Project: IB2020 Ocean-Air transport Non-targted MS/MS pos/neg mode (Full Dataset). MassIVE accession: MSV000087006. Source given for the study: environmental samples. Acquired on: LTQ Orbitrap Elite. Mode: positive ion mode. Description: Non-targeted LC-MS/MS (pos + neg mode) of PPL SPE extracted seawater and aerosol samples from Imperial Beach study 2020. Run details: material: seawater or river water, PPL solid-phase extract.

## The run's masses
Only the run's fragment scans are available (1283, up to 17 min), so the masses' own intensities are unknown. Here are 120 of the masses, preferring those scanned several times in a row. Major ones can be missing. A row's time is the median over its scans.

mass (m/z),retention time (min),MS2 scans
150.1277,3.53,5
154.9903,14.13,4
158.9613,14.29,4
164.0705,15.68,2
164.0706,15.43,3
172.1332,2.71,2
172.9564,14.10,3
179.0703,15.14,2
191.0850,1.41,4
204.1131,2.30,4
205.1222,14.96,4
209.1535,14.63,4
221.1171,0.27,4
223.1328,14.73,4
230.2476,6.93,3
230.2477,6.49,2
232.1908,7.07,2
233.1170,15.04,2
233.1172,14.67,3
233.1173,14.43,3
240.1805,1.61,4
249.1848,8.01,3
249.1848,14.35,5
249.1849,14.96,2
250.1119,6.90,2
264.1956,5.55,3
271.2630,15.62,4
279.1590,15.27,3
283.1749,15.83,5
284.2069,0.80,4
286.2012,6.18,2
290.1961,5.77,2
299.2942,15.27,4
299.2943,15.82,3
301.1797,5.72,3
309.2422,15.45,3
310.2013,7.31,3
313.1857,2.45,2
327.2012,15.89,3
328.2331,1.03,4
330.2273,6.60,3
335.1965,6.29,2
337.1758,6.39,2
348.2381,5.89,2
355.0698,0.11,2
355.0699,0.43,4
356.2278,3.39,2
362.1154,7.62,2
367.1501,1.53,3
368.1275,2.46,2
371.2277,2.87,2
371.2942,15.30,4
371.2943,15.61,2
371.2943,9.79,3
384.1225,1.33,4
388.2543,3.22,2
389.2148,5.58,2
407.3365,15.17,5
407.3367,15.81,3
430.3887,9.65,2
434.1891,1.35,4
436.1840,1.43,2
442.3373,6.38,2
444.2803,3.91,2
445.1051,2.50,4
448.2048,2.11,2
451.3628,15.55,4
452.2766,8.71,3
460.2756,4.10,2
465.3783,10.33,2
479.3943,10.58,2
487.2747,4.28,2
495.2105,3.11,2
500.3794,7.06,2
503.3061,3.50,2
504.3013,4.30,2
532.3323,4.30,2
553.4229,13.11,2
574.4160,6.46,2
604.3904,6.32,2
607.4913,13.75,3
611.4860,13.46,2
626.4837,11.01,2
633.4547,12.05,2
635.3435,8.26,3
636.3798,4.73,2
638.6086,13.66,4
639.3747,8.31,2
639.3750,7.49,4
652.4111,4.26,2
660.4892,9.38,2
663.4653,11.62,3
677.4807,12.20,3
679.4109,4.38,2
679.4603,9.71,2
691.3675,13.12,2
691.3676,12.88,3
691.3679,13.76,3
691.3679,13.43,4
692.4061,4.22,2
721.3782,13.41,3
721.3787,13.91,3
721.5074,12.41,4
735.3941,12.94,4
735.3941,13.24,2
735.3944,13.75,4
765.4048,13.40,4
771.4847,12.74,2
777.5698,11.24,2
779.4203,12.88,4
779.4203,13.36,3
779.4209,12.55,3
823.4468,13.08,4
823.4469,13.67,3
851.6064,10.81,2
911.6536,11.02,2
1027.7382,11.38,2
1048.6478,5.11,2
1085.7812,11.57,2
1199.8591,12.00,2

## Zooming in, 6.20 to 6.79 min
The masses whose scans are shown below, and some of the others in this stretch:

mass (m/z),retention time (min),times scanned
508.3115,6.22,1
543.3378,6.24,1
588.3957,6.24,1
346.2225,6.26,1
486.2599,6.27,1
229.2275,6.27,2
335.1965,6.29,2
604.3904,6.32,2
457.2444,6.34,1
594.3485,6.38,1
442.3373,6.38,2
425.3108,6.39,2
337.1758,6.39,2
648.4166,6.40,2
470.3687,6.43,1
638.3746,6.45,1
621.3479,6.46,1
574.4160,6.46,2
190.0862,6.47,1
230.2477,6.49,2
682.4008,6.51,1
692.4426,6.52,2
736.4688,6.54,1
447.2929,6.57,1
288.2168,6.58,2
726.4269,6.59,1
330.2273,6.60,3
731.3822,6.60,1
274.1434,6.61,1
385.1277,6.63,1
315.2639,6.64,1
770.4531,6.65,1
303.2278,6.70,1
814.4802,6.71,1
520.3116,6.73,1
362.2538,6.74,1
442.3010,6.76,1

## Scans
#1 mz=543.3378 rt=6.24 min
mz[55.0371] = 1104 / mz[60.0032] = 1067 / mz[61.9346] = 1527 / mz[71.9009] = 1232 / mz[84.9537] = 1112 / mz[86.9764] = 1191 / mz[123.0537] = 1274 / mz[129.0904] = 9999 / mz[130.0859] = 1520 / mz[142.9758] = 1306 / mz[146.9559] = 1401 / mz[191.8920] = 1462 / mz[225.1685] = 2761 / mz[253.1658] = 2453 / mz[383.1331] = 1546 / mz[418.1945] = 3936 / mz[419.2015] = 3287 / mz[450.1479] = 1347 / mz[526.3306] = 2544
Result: Ion formula probably C25H51O12+. This ion alone may not settle the call.

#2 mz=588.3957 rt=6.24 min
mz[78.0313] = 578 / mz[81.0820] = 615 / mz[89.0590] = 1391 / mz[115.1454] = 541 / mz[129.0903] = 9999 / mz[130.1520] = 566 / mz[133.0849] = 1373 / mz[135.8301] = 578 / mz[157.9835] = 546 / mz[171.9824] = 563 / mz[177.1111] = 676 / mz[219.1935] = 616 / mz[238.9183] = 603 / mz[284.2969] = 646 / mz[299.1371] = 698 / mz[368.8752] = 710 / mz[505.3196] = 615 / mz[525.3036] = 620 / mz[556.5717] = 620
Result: Likely formula C27H54O12 ([M+NH4]+, ion C27H58NO12+). This scan alone may not settle the call.
Fragment ions:
  89.0590: C4H9O2+
  129.0903: C7H13O2+
  133.0849: C6H13O3+
  177.1111: C8H17O4+
  219.1935: C12H27O3+

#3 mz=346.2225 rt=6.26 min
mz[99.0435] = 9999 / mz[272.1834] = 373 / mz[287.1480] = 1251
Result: Composition C17H32NO6+; not identified further.
Fragment ions:
  99.0435: C5H7O2+
  287.1480: C14H23O6+ (C3H9N lost)

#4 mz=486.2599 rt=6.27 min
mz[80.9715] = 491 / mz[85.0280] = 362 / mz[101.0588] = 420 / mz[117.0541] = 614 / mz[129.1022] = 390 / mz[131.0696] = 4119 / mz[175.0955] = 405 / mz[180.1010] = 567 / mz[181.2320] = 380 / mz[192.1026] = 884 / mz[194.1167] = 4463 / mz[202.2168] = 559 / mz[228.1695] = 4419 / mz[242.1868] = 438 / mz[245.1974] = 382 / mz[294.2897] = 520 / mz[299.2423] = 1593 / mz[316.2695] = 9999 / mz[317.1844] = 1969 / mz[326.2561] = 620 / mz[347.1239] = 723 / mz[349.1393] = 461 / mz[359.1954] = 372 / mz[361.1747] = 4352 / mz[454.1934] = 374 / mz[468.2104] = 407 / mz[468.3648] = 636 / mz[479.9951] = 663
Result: Low-mass fragments fit 131.0696 C6H11O3+, 117.0541 C5H9O3+. No formula scored well. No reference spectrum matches.

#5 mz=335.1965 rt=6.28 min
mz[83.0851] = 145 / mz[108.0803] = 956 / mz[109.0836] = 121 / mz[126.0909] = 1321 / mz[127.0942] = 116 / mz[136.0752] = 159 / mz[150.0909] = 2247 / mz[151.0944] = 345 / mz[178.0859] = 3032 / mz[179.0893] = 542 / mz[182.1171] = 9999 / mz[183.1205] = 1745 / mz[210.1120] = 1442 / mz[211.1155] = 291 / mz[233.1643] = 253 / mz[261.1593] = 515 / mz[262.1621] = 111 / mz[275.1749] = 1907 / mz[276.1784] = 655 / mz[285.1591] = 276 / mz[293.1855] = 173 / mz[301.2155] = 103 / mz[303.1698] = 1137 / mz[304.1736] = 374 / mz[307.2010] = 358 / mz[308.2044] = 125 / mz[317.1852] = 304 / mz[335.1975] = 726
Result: Likely formula C18H26N2O4 ([M+H]+, ion C18H27N2O4+).
Fragment ions:
  108.0803: C7H10N+
  126.0909: C7H12NO+
  150.0909: C9H12NO+
  178.0859: C10H12NO2+
  182.1171: C10H16NO2+
  210.1120: C11H16NO3+
  261.1593: C15H21N2O2+ (C3H6O2 lost)
  275.1749: C16H23N2O2+ (C2H4O2 lost)
  303.1698: C17H23N2O3+ (CH4O lost)
  335.1975: precursor

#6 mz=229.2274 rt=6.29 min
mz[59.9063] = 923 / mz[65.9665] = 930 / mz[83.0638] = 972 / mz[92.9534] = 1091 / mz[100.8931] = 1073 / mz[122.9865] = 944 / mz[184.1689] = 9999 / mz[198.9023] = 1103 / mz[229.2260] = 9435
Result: Likely formula C13H28N2O ([M+H]+, ion C13H29N2O+).
Candidates for C13H28N2O [M+H]+, with the chance of each:
  N-[2-(dimethylamino)ethyl]nonanamide, CCCCCCCCC(=O)NCCN(C)C (12%)
  not listed (88%)
Fragment ions:
  184.1689: C11H22NO+ (C2H7N lost)
  229.2260: precursor

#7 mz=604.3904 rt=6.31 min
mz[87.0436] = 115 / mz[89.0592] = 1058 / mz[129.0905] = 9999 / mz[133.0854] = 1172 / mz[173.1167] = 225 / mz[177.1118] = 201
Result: Likely formula C27H54O13 ([M+NH4]+, ion C27H58NO13+).
Candidates for C27H54O13 [M+NH4]+, with the chance of each:
  CCC(C)C(=O)OCCOCCOCCOCCOCCOCCOCCOCCOCCOCCOCCO (23%)
  CC(C)CC(=O)OCCOCCOCCOCCOCCOCCOCCOCCOCCOCCOCCO (in silico) (6%)
  CCCCC(=O)OCCOCCOCCOCCOCCOCCOCCOCCOCCOCCOCCO (in silico) (5%)
  not listed (66%)
Fragment ions:
  89.0592: C4H9O2+
  129.0905: C7H13O2+
  133.0854: C6H13O3+

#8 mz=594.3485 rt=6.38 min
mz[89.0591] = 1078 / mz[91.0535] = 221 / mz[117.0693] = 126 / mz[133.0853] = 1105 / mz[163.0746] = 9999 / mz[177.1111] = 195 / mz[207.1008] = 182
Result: Likely formula C28H48O12 ([M+NH4]+, ion C28H52NO12+).
Candidates for C28H48O12 [M+NH4]+, with the chance of each:
  O=C(Cc1ccccc1)OCCOCCOCCOCCOCCOCCOCCOCCOCCOCCO (in silico) (21%)
  O=C(CCOCCOCCOCCOCCOCCOCCOCCOCCOCCO)OCc1ccccc1 (4%)
  not listed (75%)
Fragment ions:
  89.0591: C4H9O2+
  133.0853: C6H13O3+
  163.0746: C10H11O2+

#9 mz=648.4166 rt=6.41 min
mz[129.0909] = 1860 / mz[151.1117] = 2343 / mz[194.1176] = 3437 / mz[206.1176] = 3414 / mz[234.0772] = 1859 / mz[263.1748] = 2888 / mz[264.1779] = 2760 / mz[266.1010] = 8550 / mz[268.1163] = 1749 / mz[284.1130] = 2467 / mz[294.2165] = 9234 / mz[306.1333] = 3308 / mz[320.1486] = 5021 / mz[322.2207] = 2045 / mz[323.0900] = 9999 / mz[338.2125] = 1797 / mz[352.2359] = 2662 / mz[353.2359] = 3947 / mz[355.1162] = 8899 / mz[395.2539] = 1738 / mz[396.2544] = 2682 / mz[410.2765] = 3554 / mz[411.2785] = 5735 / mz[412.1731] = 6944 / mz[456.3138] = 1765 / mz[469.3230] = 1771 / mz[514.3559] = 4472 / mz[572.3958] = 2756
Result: Composition C29H62NO14+; not identified further. This scan alone may not settle the call.

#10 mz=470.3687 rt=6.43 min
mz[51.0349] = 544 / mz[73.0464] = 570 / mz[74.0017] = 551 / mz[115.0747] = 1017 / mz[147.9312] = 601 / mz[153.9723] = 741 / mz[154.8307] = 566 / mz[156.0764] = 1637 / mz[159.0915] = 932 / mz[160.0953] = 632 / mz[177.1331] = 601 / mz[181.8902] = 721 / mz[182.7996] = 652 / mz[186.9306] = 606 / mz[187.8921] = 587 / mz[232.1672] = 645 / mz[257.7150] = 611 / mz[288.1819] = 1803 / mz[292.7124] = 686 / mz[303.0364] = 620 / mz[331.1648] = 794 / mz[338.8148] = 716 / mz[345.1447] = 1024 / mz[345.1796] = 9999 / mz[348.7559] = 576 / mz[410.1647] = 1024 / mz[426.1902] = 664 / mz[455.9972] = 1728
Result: Composition C23H52NO8+; not identified further. This scan alone may not settle the call.

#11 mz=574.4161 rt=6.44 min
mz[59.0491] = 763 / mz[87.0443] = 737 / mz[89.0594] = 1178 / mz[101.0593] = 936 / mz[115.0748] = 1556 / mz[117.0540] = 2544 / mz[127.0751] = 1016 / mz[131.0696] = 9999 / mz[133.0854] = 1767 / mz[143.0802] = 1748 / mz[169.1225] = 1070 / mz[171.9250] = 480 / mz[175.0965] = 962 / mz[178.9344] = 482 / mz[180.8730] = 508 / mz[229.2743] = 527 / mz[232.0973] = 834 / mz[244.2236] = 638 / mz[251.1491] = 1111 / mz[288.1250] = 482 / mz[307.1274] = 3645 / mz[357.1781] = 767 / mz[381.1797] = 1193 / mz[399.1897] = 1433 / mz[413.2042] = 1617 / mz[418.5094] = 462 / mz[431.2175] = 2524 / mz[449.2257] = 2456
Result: Ion formula probably C27H60NO11+.
Fragment ions:
  59.0491: C3H7O+
  87.0443: C4H7O2+
  89.0594: C4H9O2+
  101.0593: C5H9O2+
  115.0748: C6H11O2+
  117.0540: C5H9O3+
  127.0751: C7H11O2+
  131.0696: C6H11O3+
  133.0854: C6H13O3+
  169.1225: C10H17O2+
  175.0965: C8H15O4+

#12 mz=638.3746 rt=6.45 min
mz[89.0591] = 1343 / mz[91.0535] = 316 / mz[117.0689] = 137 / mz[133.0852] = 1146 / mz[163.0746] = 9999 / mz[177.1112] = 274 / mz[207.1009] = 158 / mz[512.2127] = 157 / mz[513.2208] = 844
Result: Likely formula C30H52O13 ([M+NH4]+, ion C30H56NO13+).
Candidates for C30H52O13 [M+NH4]+, with the chance of each:
  O=C(Cc1ccccc1)OCCOCCOCCOCCOCCOCCOCCOCCOCCOCCOCCO (in silico) (18%)
  not listed (82%)
Fragment ions:
  89.0591: C4H9O2+
  133.0852: C6H13O3+
  163.0746: C10H11O2+

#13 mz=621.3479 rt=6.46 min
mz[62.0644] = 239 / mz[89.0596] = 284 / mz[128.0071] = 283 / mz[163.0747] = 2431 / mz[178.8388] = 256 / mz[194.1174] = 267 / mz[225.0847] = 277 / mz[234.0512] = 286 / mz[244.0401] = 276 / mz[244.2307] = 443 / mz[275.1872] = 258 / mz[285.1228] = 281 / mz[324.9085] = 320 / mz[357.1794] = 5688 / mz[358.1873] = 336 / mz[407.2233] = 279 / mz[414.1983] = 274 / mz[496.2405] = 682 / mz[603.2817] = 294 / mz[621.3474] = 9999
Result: Comes out with scan 12, and the two masses fit one molecule, C30H52O13, as [M+NH4]+ there and [M+H]+ here. That would make the ion C30H53O13+.

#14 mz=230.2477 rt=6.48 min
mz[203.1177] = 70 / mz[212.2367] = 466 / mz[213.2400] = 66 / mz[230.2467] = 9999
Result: Likely formula C14H31NO ([M+H]+, ion C14H32NO+).
Candidates for C14H31NO [M+H]+, with the chance of each:
  12-(dimethylamino)dodecan-6-ol, CCCCCC(O)CCCCCCN(C)C (14%)
  12-(dimethylamino)dodecan-2-ol, CC(O)CCCCCCCCCCN(C)C (9%)
  not listed (77%)
Fragment ions:
  212.2367: C14H30N+ (H2O lost)
  230.2467: precursor

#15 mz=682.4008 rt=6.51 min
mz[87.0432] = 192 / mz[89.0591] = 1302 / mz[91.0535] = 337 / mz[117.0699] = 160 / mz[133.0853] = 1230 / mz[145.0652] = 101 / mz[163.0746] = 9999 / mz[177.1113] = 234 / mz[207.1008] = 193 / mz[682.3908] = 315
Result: Tentative formulas, best first: C32H60NO14+ 0.88. Top candidate: [M+NH4]+ of C32H56O14. If C32H60NO14+: fragments: 163.0746 C10H11O2+, 133.0853 C6H13O3+, 89.0591 C4H9O2+. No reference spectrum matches.

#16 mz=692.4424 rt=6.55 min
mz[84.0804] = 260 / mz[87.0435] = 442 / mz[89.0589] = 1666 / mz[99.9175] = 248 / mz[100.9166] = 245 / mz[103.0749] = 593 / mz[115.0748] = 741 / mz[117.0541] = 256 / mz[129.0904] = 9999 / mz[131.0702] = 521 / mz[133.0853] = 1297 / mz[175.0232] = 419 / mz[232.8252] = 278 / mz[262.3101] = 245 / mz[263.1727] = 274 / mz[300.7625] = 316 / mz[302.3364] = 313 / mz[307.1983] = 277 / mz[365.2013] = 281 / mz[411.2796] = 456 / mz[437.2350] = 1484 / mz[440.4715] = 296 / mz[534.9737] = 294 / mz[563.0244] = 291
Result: Likely formula C31H62O15 ([M+NH4]+, ion C31H66NO15+).
Candidates for C31H62O15 [M+NH4]+, with the chance of each:
  CCC(C)C(=O)OCCOCCOCCOCCOCCOCCOCCOCCOCCOCCOCCOCCOCCO (in silico) (5%)
  CCCCC(=O)OCCOCCOCCOCCOCCOCCOCCOCCOCCOCCOCCOCCOCCO (in silico) (4%)
  CC(C)CC(=O)OCCOCCOCCOCCOCCOCCOCCOCCOCCOCCOCCOCCOCCO (in silico) (3%)
  not listed (88%)
Fragment ions:
  87.0435: C4H7O2+
  89.0589: C4H9O2+
  103.0749: C5H11O2+
  115.0748: C6H11O2+
  129.0904: C7H13O2+
  131.0702: C6H11O3+
  133.0853: C6H13O3+
  175.0232: C6H7O6+

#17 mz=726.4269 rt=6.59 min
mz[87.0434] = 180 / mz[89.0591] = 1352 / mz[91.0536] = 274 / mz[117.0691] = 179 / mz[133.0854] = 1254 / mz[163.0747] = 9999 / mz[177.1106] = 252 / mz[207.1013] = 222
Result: Ion formula probably C32H65NNaO15+. This ion alone may not settle the call.
Fragment ions:
  89.0591: C4H9O2+
  133.0854: C6H13O3+
  163.0747: C10H11O2+

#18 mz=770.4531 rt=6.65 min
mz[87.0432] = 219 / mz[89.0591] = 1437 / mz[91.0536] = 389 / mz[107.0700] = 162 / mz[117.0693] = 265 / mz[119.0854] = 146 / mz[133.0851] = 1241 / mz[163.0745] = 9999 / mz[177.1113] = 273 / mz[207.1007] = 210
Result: Ion formula probably C34H69NNaO16+. This ion alone may not settle the call.
Fragment ions:
  89.0591: C4H9O2+
  133.0851: C6H13O3+
  163.0745: C10H11O2+

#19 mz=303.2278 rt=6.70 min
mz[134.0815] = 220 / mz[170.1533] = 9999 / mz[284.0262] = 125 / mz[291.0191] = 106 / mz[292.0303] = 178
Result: Likely formula C15H30N2O4 ([M+H]+, ion C15H31N2O4+).
Candidates for C15H30N2O4 [M+H]+, with the chance of each:
  CCCCCCCC(=O)NCCN(CCO)CCC(=O)O (11%)
  CCCCCCCC(=O)NCCN(CCO)C(C)C(=O)O (3%)
  not listed (86%)
Fragment ions:
  170.1533: C10H20NO+

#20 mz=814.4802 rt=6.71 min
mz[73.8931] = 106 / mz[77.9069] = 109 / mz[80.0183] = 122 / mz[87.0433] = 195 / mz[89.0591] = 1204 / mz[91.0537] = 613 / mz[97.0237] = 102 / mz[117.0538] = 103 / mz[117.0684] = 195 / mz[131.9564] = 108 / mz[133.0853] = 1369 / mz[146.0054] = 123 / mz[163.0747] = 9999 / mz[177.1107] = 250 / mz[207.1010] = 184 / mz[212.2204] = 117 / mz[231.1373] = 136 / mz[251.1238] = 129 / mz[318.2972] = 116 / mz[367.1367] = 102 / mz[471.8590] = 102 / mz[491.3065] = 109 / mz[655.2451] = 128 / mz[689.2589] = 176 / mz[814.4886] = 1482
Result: Low-mass fragments fit 133.0853 C6H13O3+, 91.0537 C7H7+, 89.0591 C4H9O2+. No formula scored well. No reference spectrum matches.

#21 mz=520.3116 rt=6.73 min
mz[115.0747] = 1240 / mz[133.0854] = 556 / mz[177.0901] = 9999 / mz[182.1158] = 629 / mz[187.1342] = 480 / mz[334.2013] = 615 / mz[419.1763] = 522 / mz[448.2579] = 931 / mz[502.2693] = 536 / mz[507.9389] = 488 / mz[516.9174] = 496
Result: Low-mass fragments fit 133.0854 C6H13O3+, 115.0747 C6H11O2+. Tentative formulas, best first: C25H46NO10+ 0.40. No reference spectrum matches.

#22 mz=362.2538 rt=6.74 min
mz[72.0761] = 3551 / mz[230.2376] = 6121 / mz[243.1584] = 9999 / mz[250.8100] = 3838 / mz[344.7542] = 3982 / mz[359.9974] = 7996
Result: Ion formula probably C18H36NO6+. This ion alone may not settle the call.

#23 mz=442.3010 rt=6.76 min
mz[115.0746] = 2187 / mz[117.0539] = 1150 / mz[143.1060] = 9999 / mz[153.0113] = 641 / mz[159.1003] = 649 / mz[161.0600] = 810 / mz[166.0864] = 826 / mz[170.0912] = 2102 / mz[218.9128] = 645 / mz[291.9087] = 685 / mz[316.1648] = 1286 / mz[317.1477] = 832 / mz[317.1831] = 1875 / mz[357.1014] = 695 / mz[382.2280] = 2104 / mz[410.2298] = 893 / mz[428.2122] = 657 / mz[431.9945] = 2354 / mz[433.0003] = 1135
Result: Ion formula probably C20H44NO9+. The call may need more than this one scan.
Fragment ions:
  115.0746: C6H11O2+
  117.0539: C5H9O3+
  143.1060: C8H15O2+
  159.1003: C8H15O3+
  161.0600: C10H9O2+
  166.0864: C9H12NO2+

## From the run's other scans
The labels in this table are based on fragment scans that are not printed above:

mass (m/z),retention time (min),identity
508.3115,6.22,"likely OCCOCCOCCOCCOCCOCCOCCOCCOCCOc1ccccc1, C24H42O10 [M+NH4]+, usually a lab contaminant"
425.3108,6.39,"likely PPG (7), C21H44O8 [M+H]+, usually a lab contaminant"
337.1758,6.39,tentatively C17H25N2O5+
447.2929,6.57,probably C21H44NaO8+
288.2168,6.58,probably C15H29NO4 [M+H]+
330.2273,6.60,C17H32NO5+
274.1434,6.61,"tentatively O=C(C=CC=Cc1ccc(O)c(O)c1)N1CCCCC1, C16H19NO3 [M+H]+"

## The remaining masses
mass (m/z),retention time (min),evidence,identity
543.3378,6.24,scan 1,tentatively C25H51O12+
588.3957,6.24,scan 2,probably C27H54O12 [M+NH4]+
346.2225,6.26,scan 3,C17H32NO6+
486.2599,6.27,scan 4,unassigned
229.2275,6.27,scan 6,probably C13H28N2O [M+H]+
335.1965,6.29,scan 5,probably C18H26N2O4 [M+H]+
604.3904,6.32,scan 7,probably C27H54O13 [M+NH4]+
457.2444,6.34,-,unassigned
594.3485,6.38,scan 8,"probably C28H48O12 [M+NH4]+, in a PEG-type series, so probably a contaminant"
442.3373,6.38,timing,"probably [M+NH4]+ of the molecule that gives 425.3108 (likely PPG (7)), usually a lab contaminant"
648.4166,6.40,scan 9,probably C29H62NO14+
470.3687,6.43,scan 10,probably C23H52NO8+
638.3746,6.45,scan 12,"probably C30H52O13 [M+NH4]+, in a PEG-type series, so probably a contaminant"
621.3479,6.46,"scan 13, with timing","probably [M+H]+ of the molecule that gives 638.3746 (C30H52O13), in a PEG-type series, so probably a contaminant"
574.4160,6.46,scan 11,tentatively C27H60NO11+
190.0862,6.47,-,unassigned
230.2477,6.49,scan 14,probably C14H31NO [M+H]+
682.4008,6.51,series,"probably a PEG-type polymer or detergent, in a series 44.026 Da apart in neutral mass"
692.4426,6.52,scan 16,probably C31H62O15 [M+NH4]+
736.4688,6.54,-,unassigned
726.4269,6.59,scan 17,"tentatively C32H65NNaO15+, in a PEG-type series, so probably a contaminant"
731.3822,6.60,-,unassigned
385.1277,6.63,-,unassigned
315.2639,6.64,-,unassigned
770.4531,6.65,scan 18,"tentatively C34H69NNaO16+, in a PEG-type series, so probably a contaminant"
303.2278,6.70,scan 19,probably C15H30N2O4 [M+H]+
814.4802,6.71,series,"probably a PEG-type polymer or detergent, in a series 44.026 Da apart in neutral mass"
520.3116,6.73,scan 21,unassigned
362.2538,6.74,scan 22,tentatively C18H36NO6+
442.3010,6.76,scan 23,tentatively C20H44NO9+

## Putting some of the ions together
- At 6.39 min, 2 masses probably come from one molecule, likely PPG (7) (C21H44O8), usually a lab contaminant: 425.3108 [M+H]+ and 442.3373 [M+NH4]+.
- At 6.45 min, 2 masses probably come from one molecule, C30H52O13, in a PEG-type series, so probably a contaminant: 638.3746 [M+NH4]+ and 621.3479 [M+H]+.